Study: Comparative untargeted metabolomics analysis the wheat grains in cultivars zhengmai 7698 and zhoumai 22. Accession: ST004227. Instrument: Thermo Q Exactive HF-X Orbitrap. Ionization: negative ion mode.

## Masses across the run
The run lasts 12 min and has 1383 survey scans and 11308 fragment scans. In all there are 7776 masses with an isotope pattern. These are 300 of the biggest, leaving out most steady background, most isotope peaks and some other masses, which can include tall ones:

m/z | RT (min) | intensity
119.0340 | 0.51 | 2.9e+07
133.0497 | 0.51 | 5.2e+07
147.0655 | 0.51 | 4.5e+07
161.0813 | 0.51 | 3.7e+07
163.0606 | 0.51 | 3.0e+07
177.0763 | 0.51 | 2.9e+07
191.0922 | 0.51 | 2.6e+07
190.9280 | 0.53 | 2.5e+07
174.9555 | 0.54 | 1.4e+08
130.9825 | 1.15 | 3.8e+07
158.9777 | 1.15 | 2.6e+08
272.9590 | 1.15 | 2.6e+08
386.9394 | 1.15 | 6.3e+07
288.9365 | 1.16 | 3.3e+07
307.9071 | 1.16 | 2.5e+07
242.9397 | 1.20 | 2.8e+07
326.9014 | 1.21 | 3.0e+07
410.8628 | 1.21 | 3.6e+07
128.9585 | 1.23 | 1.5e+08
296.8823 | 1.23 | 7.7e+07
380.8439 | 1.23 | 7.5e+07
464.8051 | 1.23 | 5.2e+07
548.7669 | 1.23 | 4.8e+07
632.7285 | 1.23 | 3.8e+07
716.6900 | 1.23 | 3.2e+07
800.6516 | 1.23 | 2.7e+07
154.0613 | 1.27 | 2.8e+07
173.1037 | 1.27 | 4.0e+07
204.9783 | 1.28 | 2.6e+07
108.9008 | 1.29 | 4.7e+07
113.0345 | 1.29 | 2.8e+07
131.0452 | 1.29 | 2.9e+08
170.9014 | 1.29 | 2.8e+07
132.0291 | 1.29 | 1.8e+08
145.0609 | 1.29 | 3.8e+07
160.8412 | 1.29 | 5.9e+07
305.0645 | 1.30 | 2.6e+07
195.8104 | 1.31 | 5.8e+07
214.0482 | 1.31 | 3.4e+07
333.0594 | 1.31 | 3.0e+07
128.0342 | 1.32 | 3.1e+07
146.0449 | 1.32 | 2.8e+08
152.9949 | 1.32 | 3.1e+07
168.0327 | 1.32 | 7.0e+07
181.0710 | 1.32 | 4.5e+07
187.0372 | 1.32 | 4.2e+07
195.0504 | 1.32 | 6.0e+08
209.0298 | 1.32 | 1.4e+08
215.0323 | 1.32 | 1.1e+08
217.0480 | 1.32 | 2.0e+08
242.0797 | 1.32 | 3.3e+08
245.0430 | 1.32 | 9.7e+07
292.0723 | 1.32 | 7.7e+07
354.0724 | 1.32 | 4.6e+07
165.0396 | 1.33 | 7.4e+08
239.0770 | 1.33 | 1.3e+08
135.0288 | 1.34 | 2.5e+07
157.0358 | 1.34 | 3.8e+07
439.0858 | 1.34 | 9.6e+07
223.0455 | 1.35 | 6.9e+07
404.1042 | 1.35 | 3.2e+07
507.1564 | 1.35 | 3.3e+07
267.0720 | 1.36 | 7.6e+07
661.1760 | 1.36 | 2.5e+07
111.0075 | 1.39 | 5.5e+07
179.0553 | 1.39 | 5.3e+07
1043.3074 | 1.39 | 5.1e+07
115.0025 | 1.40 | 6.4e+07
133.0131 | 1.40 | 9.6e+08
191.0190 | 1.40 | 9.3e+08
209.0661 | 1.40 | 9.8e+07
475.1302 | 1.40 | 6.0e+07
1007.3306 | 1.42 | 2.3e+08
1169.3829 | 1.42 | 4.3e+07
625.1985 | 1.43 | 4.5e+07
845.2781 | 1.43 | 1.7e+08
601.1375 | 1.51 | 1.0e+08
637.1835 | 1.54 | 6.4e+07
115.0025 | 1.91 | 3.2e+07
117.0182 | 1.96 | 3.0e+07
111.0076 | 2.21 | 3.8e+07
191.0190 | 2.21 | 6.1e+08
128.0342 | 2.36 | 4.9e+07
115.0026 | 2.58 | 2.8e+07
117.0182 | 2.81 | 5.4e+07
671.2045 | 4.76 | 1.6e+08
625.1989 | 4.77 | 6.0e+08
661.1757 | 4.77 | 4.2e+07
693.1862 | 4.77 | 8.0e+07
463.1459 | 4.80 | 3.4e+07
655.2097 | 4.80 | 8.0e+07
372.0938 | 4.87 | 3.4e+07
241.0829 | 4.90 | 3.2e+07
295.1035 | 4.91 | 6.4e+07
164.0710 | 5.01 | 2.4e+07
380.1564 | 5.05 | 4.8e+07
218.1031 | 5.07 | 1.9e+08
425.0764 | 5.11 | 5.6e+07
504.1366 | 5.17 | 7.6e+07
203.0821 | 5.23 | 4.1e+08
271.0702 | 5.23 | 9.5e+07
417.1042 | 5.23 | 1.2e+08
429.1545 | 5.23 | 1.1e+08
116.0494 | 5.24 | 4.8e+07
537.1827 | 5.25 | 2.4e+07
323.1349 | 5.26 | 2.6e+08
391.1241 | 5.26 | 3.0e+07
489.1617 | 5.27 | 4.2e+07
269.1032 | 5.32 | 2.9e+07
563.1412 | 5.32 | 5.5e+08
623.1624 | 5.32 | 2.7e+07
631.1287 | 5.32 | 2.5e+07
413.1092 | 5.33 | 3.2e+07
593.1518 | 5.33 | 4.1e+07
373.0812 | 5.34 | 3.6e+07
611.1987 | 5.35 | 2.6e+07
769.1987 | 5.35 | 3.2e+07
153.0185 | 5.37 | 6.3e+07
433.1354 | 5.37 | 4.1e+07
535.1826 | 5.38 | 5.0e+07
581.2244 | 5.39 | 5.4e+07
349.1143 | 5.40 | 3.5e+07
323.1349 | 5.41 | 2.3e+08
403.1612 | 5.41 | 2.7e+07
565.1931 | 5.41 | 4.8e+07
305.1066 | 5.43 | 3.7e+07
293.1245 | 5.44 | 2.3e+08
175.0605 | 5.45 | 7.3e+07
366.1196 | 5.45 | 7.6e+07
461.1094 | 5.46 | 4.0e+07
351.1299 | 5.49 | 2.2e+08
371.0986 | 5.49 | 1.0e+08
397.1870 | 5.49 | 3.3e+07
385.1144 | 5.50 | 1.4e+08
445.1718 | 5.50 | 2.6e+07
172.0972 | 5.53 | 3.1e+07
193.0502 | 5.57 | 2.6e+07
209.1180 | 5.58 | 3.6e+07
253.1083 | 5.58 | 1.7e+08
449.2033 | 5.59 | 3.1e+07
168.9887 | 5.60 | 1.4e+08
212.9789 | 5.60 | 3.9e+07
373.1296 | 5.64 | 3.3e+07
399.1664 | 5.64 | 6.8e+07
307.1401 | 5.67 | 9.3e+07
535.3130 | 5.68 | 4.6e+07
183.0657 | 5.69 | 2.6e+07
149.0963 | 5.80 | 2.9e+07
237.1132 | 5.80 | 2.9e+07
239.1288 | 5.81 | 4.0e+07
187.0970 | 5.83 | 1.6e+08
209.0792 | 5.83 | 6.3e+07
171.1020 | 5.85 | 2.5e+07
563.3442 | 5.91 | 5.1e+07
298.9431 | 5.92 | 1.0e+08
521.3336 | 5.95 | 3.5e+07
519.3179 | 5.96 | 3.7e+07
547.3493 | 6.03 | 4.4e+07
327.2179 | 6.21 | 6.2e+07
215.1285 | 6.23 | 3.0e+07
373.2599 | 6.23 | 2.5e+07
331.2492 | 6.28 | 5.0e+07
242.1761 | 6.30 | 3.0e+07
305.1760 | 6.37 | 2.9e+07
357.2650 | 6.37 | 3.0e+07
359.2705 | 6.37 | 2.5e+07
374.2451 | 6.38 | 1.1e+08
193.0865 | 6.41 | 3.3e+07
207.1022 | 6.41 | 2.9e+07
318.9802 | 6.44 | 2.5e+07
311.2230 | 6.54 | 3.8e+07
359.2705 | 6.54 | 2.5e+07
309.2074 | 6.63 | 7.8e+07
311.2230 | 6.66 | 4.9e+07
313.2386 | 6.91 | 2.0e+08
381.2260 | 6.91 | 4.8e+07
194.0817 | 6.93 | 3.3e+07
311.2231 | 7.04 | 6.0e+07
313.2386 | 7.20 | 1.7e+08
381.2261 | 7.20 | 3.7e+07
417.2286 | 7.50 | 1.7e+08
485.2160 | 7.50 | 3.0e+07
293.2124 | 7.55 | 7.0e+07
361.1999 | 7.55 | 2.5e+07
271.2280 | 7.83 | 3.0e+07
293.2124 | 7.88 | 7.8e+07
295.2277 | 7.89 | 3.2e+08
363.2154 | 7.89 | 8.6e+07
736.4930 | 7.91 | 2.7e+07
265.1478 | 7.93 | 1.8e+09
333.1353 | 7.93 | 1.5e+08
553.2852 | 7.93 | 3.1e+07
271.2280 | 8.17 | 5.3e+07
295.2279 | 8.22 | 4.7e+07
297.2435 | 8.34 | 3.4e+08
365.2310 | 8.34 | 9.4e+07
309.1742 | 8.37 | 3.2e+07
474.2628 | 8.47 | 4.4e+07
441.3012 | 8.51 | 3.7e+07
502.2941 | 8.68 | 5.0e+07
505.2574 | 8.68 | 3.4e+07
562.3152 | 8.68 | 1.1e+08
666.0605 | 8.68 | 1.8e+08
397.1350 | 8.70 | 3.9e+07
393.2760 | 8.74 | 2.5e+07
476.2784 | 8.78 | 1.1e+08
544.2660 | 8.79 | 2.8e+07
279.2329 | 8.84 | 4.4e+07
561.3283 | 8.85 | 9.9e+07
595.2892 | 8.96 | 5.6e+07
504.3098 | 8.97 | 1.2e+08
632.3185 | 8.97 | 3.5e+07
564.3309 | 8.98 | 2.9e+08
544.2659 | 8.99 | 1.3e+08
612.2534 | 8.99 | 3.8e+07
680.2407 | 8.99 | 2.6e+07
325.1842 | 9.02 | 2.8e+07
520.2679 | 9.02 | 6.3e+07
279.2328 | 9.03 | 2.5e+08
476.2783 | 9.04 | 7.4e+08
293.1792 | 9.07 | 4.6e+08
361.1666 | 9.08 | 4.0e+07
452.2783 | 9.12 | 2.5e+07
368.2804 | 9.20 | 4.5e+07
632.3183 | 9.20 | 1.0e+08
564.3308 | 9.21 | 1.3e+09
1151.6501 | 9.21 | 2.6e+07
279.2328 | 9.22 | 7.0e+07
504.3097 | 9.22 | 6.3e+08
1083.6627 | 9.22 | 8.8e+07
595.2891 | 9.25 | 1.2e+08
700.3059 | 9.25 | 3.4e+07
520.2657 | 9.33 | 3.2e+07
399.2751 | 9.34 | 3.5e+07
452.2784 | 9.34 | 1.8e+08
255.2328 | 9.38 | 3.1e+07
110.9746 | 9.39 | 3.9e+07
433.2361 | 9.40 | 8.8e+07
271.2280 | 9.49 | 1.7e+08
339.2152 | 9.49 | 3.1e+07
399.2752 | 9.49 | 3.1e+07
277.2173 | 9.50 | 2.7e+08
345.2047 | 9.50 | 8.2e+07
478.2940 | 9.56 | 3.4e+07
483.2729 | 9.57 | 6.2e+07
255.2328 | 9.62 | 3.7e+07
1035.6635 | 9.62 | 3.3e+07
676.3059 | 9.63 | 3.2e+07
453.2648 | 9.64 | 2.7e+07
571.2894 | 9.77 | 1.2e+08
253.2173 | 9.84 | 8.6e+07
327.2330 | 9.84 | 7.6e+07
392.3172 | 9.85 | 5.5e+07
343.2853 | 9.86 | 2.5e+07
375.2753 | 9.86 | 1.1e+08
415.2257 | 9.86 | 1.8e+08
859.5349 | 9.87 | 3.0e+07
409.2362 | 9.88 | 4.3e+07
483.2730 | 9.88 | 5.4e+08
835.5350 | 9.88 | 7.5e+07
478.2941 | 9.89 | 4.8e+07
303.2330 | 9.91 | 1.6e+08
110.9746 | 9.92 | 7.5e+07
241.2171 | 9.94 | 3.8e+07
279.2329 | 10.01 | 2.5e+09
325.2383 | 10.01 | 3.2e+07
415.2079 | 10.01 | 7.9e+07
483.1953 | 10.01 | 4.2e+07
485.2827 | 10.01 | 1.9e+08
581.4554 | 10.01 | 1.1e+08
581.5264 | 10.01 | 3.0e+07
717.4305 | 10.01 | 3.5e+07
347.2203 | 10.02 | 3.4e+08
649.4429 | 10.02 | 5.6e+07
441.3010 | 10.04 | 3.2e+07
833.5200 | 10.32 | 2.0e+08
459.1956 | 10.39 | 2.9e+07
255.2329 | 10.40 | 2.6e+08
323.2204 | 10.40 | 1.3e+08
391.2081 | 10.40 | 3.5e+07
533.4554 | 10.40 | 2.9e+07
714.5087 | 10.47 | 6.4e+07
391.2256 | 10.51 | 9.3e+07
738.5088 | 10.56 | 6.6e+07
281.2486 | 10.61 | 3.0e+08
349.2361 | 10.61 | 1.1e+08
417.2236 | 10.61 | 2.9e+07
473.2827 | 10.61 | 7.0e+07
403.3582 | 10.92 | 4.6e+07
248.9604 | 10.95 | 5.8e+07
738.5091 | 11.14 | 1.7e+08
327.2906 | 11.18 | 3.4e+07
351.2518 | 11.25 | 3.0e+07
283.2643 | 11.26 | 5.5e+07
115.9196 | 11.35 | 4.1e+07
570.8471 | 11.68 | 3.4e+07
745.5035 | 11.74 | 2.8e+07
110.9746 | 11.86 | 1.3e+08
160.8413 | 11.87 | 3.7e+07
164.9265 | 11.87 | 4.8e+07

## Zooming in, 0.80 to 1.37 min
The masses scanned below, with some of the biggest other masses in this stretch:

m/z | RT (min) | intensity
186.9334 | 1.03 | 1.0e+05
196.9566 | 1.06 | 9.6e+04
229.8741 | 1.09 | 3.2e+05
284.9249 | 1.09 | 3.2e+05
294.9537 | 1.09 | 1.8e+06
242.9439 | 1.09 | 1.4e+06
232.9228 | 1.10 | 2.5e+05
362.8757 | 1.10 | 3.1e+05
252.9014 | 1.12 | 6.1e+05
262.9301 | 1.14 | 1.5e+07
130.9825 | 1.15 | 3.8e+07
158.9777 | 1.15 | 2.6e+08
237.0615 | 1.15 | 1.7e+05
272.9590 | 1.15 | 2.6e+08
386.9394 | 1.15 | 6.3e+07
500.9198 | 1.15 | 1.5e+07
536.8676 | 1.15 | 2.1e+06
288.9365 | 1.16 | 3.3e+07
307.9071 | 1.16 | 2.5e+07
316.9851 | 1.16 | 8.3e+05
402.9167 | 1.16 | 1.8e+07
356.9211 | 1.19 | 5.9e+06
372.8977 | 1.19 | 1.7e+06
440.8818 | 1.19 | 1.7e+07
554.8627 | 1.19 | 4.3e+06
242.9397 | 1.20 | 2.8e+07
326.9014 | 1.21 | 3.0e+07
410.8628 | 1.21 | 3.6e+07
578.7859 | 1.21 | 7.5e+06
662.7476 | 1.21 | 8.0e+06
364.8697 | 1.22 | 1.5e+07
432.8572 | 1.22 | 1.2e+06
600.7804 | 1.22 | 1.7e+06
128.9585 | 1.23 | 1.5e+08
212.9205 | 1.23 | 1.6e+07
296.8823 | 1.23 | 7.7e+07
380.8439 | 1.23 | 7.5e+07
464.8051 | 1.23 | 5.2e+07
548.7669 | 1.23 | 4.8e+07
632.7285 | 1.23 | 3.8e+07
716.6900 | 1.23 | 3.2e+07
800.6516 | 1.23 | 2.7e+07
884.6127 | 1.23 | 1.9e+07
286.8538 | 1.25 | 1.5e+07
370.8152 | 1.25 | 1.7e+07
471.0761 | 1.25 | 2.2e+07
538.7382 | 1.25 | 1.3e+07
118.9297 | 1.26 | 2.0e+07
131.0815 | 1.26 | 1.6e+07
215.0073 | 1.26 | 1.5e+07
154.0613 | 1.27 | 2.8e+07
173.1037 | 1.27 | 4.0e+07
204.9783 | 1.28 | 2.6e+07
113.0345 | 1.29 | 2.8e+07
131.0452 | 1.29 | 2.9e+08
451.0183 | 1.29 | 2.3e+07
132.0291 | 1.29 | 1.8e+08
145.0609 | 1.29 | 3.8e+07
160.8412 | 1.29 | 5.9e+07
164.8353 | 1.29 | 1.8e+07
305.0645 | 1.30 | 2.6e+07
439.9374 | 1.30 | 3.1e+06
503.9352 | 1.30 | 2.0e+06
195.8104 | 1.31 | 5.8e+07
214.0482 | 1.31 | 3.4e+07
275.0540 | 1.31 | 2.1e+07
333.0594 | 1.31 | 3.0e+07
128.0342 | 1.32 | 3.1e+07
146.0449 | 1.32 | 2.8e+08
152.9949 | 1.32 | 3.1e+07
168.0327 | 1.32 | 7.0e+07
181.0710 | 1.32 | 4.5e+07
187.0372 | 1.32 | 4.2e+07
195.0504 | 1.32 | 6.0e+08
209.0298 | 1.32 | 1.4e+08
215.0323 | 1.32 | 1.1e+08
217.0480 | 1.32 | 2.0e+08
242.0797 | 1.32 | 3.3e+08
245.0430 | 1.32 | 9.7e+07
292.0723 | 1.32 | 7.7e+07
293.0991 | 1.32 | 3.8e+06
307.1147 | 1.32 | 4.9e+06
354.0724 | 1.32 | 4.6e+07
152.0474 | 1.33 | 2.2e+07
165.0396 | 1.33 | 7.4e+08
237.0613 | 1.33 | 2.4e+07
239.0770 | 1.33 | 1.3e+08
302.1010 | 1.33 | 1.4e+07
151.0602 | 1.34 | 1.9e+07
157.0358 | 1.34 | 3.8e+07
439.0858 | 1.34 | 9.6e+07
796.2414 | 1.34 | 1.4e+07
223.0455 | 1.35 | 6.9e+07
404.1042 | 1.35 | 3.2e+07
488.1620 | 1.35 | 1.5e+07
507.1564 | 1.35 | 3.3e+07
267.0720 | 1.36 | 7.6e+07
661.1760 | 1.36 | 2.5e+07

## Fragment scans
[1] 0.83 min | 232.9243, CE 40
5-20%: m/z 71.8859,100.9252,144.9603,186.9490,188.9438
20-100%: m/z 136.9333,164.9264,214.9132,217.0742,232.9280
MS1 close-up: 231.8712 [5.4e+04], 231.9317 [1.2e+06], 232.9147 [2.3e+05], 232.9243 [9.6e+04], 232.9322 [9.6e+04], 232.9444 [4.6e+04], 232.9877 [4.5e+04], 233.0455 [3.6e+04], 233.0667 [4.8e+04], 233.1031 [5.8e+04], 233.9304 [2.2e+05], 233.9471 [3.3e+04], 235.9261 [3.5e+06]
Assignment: Reads as inorganic or metal-containing ion. Estimated probability 0.65. The spectrum may be mixed.

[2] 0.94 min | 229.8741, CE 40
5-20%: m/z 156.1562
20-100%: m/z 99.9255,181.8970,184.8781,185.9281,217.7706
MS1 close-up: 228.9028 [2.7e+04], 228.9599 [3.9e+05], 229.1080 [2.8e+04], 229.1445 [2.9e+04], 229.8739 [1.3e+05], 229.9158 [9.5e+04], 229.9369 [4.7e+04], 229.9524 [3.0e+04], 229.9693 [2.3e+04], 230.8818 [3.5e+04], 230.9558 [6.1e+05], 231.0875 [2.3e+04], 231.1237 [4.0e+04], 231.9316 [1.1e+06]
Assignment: Reads as inorganic or metal-containing ion. Estimated probability 0.80. The spectrum may be mixed.

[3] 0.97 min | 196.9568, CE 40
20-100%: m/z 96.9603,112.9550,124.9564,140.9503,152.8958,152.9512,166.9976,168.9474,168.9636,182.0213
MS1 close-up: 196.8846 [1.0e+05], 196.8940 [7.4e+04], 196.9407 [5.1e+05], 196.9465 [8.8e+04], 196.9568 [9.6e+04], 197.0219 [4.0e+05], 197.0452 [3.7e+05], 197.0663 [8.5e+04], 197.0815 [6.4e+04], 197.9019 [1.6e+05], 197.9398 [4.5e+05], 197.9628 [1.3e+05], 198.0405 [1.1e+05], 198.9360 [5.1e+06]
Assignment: Reads as inorganic or metal-containing ion. Estimated probability 0.80. The spectrum may be mixed.

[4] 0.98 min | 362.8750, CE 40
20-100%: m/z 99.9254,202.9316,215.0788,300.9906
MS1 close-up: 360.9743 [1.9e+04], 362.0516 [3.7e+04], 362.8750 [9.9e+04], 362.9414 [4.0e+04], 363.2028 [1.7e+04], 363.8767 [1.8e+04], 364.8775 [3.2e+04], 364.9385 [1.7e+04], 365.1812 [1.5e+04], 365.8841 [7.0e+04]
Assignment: Reads as inorganic or metal-containing ion. This scan alone may not settle the call. Estimated probability 0.78.

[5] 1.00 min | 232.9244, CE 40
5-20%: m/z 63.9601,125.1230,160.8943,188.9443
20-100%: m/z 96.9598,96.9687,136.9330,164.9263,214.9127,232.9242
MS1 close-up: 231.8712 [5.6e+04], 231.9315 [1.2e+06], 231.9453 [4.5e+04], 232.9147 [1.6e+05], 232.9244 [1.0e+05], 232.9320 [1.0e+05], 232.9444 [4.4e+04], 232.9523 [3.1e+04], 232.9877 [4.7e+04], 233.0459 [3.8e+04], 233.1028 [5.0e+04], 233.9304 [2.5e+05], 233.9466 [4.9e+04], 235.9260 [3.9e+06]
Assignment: Reads as inorganic or metal-containing ion. Estimated probability 0.80. The spectrum may be mixed.

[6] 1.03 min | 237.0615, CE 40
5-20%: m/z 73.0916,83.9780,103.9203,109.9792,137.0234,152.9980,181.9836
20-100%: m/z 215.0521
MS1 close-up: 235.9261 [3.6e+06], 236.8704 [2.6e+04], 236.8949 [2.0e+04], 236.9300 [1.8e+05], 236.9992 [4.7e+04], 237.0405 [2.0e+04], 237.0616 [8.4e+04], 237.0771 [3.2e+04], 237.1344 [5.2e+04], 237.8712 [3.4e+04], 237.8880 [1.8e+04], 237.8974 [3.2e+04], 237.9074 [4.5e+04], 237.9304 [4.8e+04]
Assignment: Ion formula probably C8H13O8-. Much of the strong signal is not assigned to this ion. The spectrum may be mixed.

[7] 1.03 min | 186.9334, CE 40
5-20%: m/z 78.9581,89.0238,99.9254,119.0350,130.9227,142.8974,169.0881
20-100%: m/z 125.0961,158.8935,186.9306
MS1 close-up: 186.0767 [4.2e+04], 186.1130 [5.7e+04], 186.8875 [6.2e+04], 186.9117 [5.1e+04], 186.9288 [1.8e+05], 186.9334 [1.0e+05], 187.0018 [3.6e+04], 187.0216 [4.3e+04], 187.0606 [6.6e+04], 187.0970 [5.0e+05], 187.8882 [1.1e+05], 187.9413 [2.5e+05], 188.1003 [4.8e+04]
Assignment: Reads as inorganic or metal-containing ion. Estimated probability 0.80. The spectrum may be mixed.

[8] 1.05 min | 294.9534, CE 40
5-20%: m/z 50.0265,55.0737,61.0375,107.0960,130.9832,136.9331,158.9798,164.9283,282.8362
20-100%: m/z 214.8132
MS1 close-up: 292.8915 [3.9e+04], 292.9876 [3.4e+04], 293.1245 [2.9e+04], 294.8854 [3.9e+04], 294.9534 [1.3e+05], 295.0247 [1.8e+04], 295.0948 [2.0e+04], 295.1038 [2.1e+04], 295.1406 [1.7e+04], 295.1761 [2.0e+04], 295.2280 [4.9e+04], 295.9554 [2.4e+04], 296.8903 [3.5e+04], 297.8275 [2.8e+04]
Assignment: Reads as inorganic or metal-containing ion. Estimated probability 0.65. The spectrum may be mixed.

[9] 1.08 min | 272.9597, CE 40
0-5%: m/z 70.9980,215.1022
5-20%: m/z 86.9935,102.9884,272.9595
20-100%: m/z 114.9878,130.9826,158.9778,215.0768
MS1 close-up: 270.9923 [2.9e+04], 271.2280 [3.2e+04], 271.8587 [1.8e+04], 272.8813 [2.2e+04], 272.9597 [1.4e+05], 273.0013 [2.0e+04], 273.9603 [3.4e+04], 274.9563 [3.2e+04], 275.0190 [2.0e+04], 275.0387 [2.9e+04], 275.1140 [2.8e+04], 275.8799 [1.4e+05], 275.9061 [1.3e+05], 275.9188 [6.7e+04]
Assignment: Reads as inorganic or metal-containing ion. Estimated probability 0.80.

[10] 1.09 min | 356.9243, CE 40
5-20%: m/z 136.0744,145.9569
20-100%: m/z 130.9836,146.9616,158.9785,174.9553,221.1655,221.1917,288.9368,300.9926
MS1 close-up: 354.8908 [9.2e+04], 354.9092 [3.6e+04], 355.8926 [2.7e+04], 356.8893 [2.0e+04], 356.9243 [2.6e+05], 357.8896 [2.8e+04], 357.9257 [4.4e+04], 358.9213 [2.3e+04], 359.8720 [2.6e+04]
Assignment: Reads as inorganic or metal-containing ion. Estimated probability 0.80.

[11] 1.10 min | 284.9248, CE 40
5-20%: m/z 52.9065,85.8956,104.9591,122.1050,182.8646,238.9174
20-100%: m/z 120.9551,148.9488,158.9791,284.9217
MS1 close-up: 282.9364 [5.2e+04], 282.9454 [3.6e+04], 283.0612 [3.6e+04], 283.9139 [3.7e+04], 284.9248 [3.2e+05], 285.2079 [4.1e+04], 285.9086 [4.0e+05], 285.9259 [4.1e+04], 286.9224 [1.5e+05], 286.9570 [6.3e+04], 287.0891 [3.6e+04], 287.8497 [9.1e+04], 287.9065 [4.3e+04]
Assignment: Reads as inorganic or metal-containing ion. Estimated probability 0.65.

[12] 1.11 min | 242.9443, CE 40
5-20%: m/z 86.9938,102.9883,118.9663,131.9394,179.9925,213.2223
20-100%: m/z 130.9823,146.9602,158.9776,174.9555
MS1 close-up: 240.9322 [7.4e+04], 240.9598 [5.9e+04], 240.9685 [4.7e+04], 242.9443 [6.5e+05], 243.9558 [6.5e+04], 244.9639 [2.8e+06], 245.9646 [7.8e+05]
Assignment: Reads as inorganic or metal-containing ion. Estimated probability 0.80.

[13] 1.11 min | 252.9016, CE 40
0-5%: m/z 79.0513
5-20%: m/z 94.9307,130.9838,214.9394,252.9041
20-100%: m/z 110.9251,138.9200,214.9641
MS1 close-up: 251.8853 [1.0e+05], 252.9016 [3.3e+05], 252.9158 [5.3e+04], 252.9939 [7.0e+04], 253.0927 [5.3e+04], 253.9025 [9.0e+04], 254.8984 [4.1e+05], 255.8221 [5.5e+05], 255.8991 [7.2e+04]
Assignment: Reads as inorganic or metal-containing ion. Estimated probability 0.80.

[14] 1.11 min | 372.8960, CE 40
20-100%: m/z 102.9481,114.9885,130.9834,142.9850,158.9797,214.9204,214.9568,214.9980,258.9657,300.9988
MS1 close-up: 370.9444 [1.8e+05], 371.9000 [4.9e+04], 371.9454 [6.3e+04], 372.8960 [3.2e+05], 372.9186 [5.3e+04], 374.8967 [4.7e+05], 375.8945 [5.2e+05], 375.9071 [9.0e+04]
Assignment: Reads as inorganic or metal-containing ion. Estimated probability 0.65.

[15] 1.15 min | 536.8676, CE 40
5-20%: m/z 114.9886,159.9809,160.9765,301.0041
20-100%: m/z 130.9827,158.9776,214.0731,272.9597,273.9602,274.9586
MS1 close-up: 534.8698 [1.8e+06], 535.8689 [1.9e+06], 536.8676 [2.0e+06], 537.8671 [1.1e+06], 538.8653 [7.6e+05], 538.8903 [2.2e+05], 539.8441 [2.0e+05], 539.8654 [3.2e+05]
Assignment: Reads as inorganic or metal-containing ion. Estimated probability 0.80.

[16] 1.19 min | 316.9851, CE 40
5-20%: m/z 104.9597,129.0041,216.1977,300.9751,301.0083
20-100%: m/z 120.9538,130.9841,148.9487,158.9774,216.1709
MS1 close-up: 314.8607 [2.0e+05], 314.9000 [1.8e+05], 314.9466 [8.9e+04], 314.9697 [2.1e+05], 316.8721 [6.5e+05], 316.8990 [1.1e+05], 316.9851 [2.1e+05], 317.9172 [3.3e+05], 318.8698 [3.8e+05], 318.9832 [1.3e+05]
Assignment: Reads as inorganic or metal-containing ion. Estimated probability 0.65. The spectrum may be mixed.

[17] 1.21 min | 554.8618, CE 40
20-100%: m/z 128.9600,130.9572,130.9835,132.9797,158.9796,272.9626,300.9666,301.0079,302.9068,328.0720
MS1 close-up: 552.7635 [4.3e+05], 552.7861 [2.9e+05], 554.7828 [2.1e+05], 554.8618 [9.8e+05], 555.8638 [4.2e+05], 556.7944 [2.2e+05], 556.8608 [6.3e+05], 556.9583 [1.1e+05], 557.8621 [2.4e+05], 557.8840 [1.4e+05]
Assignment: Reads as inorganic or metal-containing ion. Estimated probability 0.65.

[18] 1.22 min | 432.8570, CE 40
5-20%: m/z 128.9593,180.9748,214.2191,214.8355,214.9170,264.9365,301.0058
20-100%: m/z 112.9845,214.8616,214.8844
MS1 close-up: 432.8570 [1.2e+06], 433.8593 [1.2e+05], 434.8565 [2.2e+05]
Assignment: Reads as inorganic or metal-containing ion. Estimated probability 0.65.

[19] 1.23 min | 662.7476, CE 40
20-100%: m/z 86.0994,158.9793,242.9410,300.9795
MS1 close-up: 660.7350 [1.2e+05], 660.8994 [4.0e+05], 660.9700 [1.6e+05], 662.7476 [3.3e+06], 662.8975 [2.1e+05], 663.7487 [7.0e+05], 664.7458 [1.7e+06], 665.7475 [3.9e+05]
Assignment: Reads as inorganic or metal-containing ion. Estimated probability 0.65.

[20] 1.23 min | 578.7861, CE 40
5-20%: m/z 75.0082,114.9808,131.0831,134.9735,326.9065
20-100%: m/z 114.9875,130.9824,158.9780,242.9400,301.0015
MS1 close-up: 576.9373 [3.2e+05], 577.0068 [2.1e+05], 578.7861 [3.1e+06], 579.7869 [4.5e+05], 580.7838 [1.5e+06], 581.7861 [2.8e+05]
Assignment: Reads as inorganic or metal-containing ion. Estimated probability 0.80.

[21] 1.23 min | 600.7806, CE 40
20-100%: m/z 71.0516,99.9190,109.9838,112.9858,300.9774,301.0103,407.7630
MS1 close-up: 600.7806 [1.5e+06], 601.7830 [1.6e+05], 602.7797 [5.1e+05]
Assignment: Reads as inorganic or metal-containing ion. Estimated probability 0.65.

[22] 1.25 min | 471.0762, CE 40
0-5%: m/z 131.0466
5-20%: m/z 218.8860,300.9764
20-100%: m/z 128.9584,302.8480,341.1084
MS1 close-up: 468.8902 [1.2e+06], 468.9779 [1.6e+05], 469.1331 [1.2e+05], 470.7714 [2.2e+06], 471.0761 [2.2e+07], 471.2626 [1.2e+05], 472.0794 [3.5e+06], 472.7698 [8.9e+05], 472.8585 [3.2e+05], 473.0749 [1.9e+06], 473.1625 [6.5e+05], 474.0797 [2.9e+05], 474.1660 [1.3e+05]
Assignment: No confident formula. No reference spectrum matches.

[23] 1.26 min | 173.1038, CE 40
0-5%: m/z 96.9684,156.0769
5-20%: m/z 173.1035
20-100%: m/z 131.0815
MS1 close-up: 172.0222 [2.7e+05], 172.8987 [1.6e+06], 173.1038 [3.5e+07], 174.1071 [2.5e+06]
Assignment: Ion formula C6H13N4O2-; adduct and structure open. Estimated probability 1.00.
Fragment ions: m/z 173.1035 C6H13N4O2- precursor | m/z 156.0769 C6H10N3O2- (NH3 lost) | m/z 131.0815 C5H11N2O2- (CH2N2 lost)

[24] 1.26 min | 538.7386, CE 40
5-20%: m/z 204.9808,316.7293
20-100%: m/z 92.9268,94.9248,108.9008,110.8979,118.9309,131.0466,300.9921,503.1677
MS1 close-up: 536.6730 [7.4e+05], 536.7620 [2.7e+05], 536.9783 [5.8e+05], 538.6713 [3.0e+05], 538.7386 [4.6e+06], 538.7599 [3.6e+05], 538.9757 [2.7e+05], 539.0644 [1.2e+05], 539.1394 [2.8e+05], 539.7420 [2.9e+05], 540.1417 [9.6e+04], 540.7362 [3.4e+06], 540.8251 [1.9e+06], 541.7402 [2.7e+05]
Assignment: Reads as inorganic or metal-containing ion. Estimated probability 0.80.

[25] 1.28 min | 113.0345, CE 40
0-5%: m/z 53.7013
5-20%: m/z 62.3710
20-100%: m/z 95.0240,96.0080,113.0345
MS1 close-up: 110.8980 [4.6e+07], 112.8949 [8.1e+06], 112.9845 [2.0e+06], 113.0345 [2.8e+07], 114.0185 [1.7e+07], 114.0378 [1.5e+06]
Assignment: Likely formula C4H6N2O2 ([M-H]-, ion C4H5N2O2-). Estimated probability 0.82.
Fragment ions: m/z 113.0345 C4H5N2O2- precursor | m/z 96.0080 C4H2NO2- (NH3 lost) | m/z 95.0240 C4H3N2O- (H2O lost)

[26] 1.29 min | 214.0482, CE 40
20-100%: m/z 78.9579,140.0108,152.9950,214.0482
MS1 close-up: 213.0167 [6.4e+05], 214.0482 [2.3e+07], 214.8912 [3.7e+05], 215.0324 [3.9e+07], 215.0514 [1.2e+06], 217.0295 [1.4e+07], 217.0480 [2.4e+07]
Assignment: Ion formula C5H13NO6P-; adduct and structure open. Estimated probability 1.00.
Fragment ions: m/z 214.0482 C5H13NO6P- precursor | m/z 152.9950 C3H6O5P- (C2H7NO lost) | m/z 140.0108 C2H7NO4P- (C3H6O2 lost) | m/z 78.9579 O3P-

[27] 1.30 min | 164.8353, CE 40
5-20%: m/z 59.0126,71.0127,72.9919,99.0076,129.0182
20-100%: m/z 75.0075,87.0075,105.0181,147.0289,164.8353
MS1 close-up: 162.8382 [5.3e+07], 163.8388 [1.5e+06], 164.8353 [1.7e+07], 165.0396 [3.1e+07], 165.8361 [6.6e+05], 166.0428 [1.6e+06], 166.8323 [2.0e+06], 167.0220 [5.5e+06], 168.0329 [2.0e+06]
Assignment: Reads as inorganic or metal-containing ion. This scan alone may not settle the call. Estimated probability 0.78. The spectrum may be mixed.

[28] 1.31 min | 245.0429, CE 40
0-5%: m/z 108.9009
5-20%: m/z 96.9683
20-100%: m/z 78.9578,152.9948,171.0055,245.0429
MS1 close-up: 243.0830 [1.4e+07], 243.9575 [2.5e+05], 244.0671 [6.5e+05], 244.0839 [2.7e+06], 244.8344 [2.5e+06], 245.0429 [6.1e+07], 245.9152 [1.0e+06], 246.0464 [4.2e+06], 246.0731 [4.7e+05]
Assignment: Ion formula C6H14O8P-; adduct and structure open. Estimated probability 1.00.
Fragment ions: m/z 245.0429 C6H14O8P- precursor | m/z 171.0055 C3H8O6P- (C3H6O2 lost) | m/z 152.9948 C3H6O5P- (C3H8O3 lost) | m/z 96.9683 H2O4P- | m/z 78.9578 O3P-

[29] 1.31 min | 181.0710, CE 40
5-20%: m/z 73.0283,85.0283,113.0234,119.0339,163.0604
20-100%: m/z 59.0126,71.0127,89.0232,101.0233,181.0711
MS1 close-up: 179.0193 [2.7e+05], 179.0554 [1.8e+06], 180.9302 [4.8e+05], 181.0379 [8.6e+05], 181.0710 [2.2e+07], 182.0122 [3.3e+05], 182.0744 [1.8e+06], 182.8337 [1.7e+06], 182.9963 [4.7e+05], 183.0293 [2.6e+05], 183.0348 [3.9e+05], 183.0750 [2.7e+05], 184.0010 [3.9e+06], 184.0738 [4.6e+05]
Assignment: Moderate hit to Mannitol, OCC(O)C(O)C(O)C(O)CO; C6H14O6 as [M-H]-. The formula is firmer than the structure.
Fragment ions: m/z 181.0711 C6H13O6- precursor | m/z 163.0604 C6H11O5- (H2O lost) | m/z 119.0339 C4H7O4- (C2H6O2 lost) | m/z 113.0234 C5H5O3- | m/z 101.0233 C4H5O3- | m/z 89.0232 C3H5O3- (C3H8O3 lost) | m/z 85.0283 C4H5O2- | m/z 73.0283 C3H5O2- | m/z 71.0127 C3H3O2- | m/z 59.0126 C2H3O2-

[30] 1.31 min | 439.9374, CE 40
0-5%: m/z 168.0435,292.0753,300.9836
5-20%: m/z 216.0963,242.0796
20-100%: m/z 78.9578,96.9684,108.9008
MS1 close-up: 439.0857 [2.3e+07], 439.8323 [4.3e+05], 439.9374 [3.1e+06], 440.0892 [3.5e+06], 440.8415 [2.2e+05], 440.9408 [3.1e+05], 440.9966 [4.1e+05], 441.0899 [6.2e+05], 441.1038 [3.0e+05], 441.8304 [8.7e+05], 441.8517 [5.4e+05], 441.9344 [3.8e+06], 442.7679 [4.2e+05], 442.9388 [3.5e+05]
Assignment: Reads as inorganic or metal-containing ion. Estimated probability 0.80. The spectrum may be mixed.

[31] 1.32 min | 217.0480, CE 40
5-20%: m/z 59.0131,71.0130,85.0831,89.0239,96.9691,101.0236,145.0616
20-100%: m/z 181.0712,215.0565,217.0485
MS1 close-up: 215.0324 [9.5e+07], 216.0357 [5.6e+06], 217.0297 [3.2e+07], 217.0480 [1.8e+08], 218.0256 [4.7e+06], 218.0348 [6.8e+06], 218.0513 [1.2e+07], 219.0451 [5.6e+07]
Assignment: Appears at about the same time as scan 29, and the two masses fit one molecule, C6H14O6, as [M-H]- there and [M+Cl]- here. Tentatively Mannitol, OCC(O)C(O)C(O)C(O)CO or a related isomer (C6H14O6, [M+Cl]-). Estimated probability 0.52. Likely class: Organooxygen compounds.
Fragment ions: m/z 217.0485 C6H14ClO6- precursor | m/z 181.0712 C6H13O6- (HCl lost) | m/z 101.0236 C4H5O3- | m/z 96.9691 CH2ClO3- | m/z 89.0239 C3H5O3- | m/z 71.0130 C3H3O2- | m/z 59.0131 C2H3O2-

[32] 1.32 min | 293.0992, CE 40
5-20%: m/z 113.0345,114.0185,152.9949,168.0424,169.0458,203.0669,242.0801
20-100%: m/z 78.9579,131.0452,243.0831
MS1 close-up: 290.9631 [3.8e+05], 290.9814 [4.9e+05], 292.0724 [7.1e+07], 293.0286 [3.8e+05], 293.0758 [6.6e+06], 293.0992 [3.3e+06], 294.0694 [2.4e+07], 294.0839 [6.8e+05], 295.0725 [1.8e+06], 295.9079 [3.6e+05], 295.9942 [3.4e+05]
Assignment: Likely formula C10H18N2O8 ([M-H]-, ion C10H17N2O8-). The spectrum may be mixed.

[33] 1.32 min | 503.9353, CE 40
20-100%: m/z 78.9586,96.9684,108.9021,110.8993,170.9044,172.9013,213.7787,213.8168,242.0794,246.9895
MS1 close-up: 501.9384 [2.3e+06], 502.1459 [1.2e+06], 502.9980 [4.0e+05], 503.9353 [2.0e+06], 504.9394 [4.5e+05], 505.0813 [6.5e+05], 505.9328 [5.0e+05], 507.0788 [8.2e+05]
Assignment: Reads as inorganic or metal-containing ion. Estimated probability 0.65.

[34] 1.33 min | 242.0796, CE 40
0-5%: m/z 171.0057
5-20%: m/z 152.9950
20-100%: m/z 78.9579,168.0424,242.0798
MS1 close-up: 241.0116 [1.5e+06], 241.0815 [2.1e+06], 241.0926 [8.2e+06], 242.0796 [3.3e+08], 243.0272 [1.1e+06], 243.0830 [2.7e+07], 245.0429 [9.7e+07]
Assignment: Ion formula C7H17NO6P-; adduct and structure open. Estimated probability 1.00.
Fragment ions: m/z 242.0798 C7H17NO6P- precursor | m/z 171.0057 C3H8O6P- (C4H9N lost) | m/z 168.0424 C4H11NO4P- (C3H6O2 lost) | m/z 152.9950 C3H6O5P- (C4H11NO lost) | m/z 78.9579 O3P-

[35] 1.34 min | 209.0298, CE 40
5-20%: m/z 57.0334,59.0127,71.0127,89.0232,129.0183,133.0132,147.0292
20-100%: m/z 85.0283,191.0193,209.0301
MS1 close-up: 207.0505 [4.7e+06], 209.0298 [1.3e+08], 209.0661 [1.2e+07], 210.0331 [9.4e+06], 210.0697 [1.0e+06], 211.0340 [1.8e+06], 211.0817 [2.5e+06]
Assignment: Neutral formula C6H10O8 ([M-H]-); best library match Mucic acid, SMILES O=C(O)C(O)C(O)C(O)C(O)C(=O)O.
Fragment ions: m/z 209.0301 C6H9O8- precursor | m/z 191.0193 C6H7O7- (H2O lost) | m/z 147.0292 C5H7O5- (CH2O3 lost) | m/z 133.0132 C4H5O5- (piece *C(O)C(O)C(O)C(=O)O) | m/z 129.0183 C5H5O4- (CH4O4 lost) | m/z 89.0232 C3H5O3- | m/z 85.0283 C4H5O2- | m/z 71.0127 C3H3O2- | m/z 59.0127 C2H3O2- acetate or sugar cross-ring ion | m/z 57.0334 C3H5O-

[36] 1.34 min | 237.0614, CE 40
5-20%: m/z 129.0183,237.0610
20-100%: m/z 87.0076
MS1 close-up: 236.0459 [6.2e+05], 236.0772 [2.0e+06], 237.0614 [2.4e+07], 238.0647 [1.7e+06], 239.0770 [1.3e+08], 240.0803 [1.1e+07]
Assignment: Ion formula C8H13O8-; adduct and structure open. Estimated probability 1.00.
Fragment ions: m/z 237.0610 C8H13O8- precursor | m/z 129.0183 C5H5O4- | m/z 87.0076 C3H3O3-

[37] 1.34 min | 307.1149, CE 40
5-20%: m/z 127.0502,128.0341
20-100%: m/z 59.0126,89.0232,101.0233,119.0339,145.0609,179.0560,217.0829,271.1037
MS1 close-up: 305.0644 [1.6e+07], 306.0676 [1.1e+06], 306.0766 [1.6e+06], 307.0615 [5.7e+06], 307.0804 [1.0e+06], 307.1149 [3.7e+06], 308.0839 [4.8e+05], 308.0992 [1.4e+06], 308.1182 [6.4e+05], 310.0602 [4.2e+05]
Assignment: Likely formula C11H20N2O8 ([M-H]-, ion C11H19N2O8-). Estimated probability 0.91.
Fragment ions: m/z 145.0609 C5H9N2O3- | m/z 128.0341 C5H6NO3- | m/z 127.0502 C5H7N2O2- | m/z 119.0339 C4H7O4- | m/z 101.0233 C4H5O3- | m/z 89.0232 C3H5O3- | m/z 59.0126 C2H3O2-

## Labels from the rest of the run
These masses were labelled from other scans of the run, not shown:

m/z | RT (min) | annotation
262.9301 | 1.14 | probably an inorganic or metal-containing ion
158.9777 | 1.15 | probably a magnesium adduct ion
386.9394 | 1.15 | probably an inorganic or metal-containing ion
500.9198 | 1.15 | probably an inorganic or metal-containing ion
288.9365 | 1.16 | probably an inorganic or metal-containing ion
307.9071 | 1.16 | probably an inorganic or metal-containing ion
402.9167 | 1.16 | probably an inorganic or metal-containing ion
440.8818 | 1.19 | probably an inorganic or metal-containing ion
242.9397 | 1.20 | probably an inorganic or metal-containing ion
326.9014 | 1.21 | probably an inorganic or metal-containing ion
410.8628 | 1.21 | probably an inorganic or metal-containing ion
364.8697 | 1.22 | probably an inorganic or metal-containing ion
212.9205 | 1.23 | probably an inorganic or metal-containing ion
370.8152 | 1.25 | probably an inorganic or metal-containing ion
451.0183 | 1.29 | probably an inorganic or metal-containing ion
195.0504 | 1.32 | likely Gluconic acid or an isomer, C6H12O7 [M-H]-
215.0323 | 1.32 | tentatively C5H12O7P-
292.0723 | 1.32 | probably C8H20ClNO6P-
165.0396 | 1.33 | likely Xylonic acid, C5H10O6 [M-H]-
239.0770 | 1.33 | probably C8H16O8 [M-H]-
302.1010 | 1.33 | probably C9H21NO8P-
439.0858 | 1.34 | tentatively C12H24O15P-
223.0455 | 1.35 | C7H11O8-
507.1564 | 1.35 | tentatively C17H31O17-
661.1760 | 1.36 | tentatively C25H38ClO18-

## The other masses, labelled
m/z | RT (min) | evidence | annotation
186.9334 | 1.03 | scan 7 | probably an inorganic or metal-containing ion
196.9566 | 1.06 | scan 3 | probably an inorganic or metal-containing ion
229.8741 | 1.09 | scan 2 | probably an inorganic or metal-containing ion
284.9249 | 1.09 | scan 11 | probably an inorganic or metal-containing ion
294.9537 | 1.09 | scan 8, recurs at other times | probably an inorganic or metal-containing ion (perhaps background, or a peak's tail)
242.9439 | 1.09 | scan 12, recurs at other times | probably an inorganic or metal-containing ion (perhaps background, or a peak's tail)
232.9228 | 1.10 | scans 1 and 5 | probably an inorganic or metal-containing ion
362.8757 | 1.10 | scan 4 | probably an inorganic or metal-containing ion
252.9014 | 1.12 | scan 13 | probably an inorganic or metal-containing ion
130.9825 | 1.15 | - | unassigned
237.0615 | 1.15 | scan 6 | tentatively C8H13O8- (the spectrum may be mixed)
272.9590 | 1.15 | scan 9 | probably an inorganic or metal-containing ion
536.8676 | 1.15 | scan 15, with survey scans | probably an isotope peak of 534.8697
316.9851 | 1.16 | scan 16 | probably an inorganic or metal-containing ion
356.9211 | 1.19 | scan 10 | probably an inorganic or metal-containing ion
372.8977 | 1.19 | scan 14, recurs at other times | probably an inorganic or metal-containing ion (perhaps background, or a peak's tail)
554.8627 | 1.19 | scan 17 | probably an inorganic or metal-containing ion
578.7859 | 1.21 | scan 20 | probably an inorganic or metal-containing ion
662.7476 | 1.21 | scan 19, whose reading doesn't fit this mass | unassigned
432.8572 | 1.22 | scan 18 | probably an inorganic or metal-containing ion
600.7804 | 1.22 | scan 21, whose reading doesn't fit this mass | unassigned
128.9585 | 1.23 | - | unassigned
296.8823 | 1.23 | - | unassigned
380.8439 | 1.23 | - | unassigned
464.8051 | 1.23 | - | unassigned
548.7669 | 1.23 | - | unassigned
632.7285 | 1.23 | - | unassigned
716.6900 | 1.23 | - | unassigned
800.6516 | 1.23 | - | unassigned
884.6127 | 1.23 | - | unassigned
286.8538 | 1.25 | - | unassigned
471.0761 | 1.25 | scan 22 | unassigned
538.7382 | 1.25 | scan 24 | probably an inorganic or metal-containing ion
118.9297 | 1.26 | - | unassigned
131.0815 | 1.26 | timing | probably an in-source fragment of the molecule that gives 173.1037 (C6H13N4O2-)
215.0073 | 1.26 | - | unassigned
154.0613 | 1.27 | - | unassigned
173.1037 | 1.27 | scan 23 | C6H13N4O2-
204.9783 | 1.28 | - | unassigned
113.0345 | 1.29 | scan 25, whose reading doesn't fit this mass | unassigned
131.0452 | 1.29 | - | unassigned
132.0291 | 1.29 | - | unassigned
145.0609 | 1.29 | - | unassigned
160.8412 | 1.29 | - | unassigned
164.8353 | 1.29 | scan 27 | probably an inorganic or metal-containing ion
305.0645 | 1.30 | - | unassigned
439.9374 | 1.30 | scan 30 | probably an inorganic or metal-containing ion
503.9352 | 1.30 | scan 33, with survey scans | probably an isotope peak of 501.9379
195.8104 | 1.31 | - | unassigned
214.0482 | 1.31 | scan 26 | C5H13NO6P-
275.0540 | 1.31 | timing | probably [M+Cl]- of the molecule that gives 239.0770 (C8H16O8)
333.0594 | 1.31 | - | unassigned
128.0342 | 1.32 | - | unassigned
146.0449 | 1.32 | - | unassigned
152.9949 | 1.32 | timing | probably an in-source fragment of the molecule that gives 242.0797 (C7H17NO6P-)
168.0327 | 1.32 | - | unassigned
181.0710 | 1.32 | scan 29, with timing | probably [M-H]- of the molecule that gives 217.0480 (tentatively Mannitol or an isomer)
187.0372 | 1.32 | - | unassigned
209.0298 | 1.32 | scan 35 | putatively Mucic acid, C6H10O8 [M-H]-
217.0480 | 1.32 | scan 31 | tentatively Mannitol or an isomer, C6H14O6 [M+Cl]-
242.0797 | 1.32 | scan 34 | C7H17NO6P-
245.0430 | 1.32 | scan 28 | C6H14O8P-
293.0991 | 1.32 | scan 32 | probably C10H18N2O8 [M-H]- (the spectrum may be mixed)
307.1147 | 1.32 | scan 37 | probably C11H20N2O8 [M-H]-
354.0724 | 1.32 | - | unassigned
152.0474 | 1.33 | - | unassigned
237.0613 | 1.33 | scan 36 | C8H13O8-
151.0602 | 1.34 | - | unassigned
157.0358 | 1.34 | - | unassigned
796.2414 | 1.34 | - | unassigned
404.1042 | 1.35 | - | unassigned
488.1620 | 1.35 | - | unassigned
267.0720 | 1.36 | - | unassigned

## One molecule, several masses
- At 1.32 min, 2 masses probably come from one molecule, tentatively Mannitol or an isomer (C6H14O6): 217.0480 [M+Cl]- and 181.0710 [M-H]-.
- At 1.33 min, 2 masses probably come from one molecule, C8H16O8: 239.0770 [M-H]- and 275.0540 [M+Cl]-.